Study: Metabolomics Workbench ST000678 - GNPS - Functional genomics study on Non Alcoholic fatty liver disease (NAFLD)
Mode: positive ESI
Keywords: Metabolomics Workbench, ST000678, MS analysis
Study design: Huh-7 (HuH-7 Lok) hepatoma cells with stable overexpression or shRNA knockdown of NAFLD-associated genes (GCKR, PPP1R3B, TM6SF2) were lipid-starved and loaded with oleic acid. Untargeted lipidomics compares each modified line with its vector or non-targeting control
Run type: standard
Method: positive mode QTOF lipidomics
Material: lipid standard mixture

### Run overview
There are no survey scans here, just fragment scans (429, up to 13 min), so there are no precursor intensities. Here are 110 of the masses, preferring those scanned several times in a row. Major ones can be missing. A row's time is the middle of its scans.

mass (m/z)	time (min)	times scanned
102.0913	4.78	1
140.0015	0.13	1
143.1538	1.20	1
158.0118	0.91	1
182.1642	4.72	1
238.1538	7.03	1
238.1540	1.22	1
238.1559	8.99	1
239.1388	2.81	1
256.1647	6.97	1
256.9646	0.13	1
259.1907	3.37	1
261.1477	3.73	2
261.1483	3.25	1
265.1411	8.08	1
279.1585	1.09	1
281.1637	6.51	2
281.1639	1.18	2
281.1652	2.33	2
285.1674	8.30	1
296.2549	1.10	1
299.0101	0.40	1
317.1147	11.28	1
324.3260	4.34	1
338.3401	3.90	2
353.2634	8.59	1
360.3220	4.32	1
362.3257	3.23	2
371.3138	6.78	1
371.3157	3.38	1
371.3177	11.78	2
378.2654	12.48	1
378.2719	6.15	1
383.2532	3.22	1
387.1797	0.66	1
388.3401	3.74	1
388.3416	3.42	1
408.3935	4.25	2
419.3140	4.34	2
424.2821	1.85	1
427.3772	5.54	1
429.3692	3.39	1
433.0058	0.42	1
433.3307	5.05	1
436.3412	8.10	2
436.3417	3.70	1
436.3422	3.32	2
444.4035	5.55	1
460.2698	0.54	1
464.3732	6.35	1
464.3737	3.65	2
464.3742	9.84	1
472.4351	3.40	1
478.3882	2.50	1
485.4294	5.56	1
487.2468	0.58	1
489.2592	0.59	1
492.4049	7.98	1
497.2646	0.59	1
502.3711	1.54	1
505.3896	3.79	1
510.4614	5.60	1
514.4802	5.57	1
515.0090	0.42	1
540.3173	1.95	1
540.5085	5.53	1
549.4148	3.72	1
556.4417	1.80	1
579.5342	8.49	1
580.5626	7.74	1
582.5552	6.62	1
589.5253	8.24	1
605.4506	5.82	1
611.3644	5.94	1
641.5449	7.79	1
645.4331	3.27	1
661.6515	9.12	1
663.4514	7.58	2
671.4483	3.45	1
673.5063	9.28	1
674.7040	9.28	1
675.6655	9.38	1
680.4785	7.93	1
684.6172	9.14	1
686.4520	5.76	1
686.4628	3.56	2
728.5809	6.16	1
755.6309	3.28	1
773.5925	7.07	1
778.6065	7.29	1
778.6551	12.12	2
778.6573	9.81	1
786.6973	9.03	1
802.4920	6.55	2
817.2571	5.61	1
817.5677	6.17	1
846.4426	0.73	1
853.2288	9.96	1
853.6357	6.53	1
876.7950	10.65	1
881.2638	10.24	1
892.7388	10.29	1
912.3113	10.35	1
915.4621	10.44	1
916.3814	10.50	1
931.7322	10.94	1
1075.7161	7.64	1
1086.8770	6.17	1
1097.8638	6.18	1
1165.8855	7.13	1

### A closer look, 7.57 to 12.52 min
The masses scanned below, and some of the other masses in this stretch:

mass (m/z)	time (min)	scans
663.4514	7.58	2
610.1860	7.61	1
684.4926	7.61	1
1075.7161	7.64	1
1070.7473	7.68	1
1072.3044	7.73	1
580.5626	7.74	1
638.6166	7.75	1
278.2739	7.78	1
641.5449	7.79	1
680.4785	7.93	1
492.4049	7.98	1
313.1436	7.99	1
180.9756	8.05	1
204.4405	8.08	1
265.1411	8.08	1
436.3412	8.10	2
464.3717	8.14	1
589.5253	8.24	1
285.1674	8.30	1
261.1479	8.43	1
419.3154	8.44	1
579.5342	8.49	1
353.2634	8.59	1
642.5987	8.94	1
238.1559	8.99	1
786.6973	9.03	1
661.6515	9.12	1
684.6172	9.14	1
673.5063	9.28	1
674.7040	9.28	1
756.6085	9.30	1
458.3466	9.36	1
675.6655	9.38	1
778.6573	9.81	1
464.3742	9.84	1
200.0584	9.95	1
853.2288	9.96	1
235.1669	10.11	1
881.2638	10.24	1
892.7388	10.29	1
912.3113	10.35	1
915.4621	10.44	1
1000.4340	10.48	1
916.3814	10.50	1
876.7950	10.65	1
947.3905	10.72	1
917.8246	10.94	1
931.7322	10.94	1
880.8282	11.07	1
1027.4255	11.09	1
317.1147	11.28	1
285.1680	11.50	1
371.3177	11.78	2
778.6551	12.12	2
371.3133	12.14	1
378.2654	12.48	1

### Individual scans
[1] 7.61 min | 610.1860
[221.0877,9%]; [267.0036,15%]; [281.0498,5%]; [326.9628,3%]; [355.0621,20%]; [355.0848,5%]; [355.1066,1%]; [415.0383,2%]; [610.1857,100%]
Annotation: Likely siloxane background ion.

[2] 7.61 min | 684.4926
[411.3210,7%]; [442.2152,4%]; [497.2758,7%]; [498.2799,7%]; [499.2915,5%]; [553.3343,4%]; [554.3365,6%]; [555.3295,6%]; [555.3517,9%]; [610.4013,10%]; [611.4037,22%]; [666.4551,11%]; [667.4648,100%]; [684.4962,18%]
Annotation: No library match. Tentative formulas, best first: C40H66N3O6+ 0.21. Precursor loses NH3 to 667.4648.

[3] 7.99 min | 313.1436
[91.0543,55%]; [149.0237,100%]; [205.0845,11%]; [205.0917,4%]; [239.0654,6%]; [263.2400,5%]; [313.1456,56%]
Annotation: [M+H]+ of C19H20O4; probably Benzyl butyl phthalate, CCCCOC(=O)c1ccccc1C(=O)OCc1ccccc1 or a near isomer. Likely class: Benzene and substituted derivatives.
Ranked candidates for C19H20O4 [M+H]+: Benzyl butyl phthalate, CCCCOC(=O)c1ccccc1C(=O)OCc1ccccc1: 0.45 | not listed: 0.55
Peaks: 313.1456 = C19H21O4+ (precursor) | 205.0845 = C12H13O3+ | 149.0237 = C8H5O3+ | 91.0543 = C7H7+

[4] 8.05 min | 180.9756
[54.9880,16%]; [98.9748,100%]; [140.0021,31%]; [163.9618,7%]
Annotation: Likely inorganic or metal-containing ion.

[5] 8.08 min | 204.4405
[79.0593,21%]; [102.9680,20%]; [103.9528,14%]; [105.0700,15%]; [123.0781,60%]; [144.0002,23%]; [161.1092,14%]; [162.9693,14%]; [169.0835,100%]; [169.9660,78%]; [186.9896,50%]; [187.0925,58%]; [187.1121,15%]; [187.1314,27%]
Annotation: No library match. Formula: undetermined.

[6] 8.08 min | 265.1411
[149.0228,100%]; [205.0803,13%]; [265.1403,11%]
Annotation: [M+H]+ of C15H20O4; a weak lead is CCCCOC(=O)c1ccccc1C(=O)OCCC or something close to it. Likely class: Benzene and substituted derivatives.
Ranked candidates for C15H20O4 [M+H]+: CCCCOC(=O)c1ccccc1C(=O)OCCC: 0.26 | not listed: 0.74
Peaks: 265.1403 = C15H21O4+ (precursor) | 149.0228 = C8H5O3+

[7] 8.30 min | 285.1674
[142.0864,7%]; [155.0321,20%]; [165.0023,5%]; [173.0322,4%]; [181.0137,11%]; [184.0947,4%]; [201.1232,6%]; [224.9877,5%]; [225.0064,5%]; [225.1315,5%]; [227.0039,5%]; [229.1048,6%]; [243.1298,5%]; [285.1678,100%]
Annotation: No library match. Formula: undetermined. Precursor loses C4H8 to 229.1048.

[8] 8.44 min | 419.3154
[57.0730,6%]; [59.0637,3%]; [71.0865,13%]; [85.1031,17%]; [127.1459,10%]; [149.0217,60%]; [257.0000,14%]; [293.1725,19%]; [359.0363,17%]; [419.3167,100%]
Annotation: Tentative composition C26H43O4+. Another ion of the same compound would help confirm this.
Peaks: 419.3167 = C26H43O4+ (precursor) | 293.1725 = C17H25O4+ | 149.0217 = C8H5O3+ | 71.0865 = C5H11+

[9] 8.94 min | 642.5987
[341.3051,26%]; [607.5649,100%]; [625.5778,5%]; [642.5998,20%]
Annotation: Tentative composition C39H80NO5+.
Peaks: 642.5998 = C39H80NO5+ (precursor) | 625.5778 = C39H77O5+ (NH3 lost) | 607.5649 = C39H75O4+ (H2O + NH3 lost) | 341.3051 = C21H41O3+

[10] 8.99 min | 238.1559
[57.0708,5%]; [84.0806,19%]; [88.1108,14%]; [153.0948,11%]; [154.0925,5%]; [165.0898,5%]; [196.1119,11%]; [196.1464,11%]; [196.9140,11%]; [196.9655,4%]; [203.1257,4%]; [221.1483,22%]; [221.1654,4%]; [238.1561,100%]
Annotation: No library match. Formula: undetermined. Precursor loses C2H2O to 196.1464. Low-mass fragments fit 88.1108 C5H14N+, 84.0806 C5H10N+, 57.0708 C4H9+.

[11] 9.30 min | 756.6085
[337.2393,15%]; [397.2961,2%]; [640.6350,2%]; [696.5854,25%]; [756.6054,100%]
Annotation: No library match. Tentative formulas, best first: C47H82NO6+ 0.14. Precursor loses C2H4O2 to 696.5854.

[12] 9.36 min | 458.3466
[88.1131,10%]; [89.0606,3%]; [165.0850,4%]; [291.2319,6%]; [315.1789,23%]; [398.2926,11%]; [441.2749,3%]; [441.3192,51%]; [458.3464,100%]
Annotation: Tentative composition C25H48NO6+. This spectrum alone may not be enough to confirm it.
Peaks: 458.3464 = C25H48NO6+ (precursor) | 441.3192 = C25H45O6+ (NH3 lost) | 398.2926 = C22H40NO5+ (C3H8O lost) | 315.1789 = C16H27O6+

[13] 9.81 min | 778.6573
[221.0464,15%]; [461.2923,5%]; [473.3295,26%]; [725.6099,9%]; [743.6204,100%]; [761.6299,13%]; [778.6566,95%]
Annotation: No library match. Formula: undetermined. Precursor loses NH3 to 761.6299, H2O + NH3 to 743.6204.

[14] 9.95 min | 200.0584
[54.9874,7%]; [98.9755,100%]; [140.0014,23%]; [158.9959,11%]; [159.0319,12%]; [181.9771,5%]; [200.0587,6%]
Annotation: Probably not a sample metabolite as such: calcium adduct ion, CaC7H14NO3+.

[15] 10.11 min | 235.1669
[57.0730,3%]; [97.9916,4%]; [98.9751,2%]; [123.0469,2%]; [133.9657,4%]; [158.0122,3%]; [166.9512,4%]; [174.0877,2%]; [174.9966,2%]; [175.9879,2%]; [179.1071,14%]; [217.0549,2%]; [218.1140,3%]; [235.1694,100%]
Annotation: Tentative composition C15H23O2+. This spectrum alone may not be enough to confirm it.

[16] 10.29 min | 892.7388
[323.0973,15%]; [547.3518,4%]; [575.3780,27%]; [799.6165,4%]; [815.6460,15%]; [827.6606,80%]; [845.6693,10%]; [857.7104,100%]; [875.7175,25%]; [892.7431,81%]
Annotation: Tentative composition C55H99NNaO6+. Another ion of the same compound would help confirm this.

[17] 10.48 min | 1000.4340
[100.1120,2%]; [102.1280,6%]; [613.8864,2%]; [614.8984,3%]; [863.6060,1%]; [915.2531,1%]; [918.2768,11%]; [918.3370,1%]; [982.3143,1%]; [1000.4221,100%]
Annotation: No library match. Formula: undetermined. Low-mass fragments fit 102.1280 C6H16N+, 100.1120 C6H14N+.

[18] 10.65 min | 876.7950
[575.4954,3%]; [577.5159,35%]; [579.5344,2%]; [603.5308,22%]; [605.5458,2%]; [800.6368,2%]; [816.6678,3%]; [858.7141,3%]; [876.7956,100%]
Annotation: Tentative composition C55H106NO6+.
Peaks: 876.7956 = C55H106NO6+ (precursor) | 605.5458 = C39H73O4+ | 603.5308 = C39H71O4+ | 579.5344 = C37H71O4+ | 577.5159 = C37H69O4+

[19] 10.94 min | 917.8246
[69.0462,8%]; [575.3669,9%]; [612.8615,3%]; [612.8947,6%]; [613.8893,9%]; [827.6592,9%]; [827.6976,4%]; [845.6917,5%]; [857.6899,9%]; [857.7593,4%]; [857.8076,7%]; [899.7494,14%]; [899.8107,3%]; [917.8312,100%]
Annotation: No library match. Formula: undetermined. Precursor loses H2O to 899.8107, C2H4O2 to 857.8076.

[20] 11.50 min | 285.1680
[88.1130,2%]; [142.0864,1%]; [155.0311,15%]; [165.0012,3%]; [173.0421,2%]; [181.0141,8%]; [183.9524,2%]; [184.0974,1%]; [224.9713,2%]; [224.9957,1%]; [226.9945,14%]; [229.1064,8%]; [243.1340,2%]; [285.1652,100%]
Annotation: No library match. Formula: undetermined. Precursor loses C4H8 to 229.1064. Low-mass fragments fit 88.1130 C5H14N+.

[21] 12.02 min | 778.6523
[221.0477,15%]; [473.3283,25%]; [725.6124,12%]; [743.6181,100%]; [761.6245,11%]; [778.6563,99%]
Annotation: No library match. Formula: undetermined. Precursor loses NH3 to 761.6245, H2O + NH3 to 743.6181.

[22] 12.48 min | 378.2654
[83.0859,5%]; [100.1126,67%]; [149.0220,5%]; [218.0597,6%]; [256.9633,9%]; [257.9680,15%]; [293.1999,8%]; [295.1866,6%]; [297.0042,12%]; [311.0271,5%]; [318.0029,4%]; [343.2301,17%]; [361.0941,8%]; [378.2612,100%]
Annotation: Tentative composition C22H36NO4+. This spectrum alone may not be enough to confirm it.
Ranked candidates for C22H35NO4 [M+H]+: CCCCCCCCOC(=O)c1ccccc1C(=O)OCCN(CC)CC: 0.10 | not listed: 0.90
Peaks: 378.2612 = C22H36NO4+ (precursor) | 149.0220 = C8H5O3+ | 100.1126 = C6H14N+ | 83.0859 = C6H11+

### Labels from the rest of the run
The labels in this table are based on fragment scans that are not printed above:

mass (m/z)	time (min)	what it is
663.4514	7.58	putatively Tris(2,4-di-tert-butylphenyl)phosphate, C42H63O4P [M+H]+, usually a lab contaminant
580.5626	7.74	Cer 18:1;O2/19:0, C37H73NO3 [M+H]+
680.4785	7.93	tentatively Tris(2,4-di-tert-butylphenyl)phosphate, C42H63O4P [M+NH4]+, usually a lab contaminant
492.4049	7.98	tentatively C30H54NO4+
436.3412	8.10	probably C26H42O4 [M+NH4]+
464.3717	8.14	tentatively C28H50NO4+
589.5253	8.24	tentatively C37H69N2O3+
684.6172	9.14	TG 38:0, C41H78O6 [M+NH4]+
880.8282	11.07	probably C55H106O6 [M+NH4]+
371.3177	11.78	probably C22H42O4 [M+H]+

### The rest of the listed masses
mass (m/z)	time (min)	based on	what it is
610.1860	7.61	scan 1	probably a siloxane background ion
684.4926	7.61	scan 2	not assigned
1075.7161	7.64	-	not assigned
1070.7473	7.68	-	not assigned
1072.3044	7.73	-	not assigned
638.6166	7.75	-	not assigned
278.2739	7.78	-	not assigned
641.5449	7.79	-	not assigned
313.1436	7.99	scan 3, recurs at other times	likely Benzyl butyl phthalate or an isomer, C19H20O4 [M+H]+, usually a lab contaminant (perhaps background, or a peak's tail)
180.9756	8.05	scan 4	probably an inorganic or metal-containing ion
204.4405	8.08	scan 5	not assigned
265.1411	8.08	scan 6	tentatively CCCCOC(=O)c1ccccc1C(=O)OCCC or an isomer, C15H20O4 [M+H]+, usually a lab contaminant
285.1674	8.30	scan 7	not assigned
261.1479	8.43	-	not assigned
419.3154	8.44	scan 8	tentatively C26H43O4+
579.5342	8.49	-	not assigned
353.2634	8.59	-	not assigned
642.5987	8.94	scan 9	tentatively C39H80NO5+
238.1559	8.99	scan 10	not assigned
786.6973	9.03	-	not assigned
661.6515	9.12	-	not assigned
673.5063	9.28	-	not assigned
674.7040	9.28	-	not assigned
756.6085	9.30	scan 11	not assigned
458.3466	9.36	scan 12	tentatively C25H48NO6+
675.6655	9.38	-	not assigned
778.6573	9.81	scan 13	not assigned
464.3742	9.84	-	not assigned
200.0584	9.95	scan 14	probably a calcium adduct ion
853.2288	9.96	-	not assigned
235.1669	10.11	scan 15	tentatively C15H23O2+
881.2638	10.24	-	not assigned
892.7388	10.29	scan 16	tentatively C55H99NNaO6+
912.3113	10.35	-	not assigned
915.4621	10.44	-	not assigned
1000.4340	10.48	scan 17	not assigned
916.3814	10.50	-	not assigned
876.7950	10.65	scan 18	tentatively C55H106NO6+
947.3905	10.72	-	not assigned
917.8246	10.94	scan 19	not assigned
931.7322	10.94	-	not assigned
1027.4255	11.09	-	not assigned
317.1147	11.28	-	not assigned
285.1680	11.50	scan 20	not assigned
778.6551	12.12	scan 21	not assigned
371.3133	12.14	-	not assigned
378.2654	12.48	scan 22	tentatively C22H36NO4+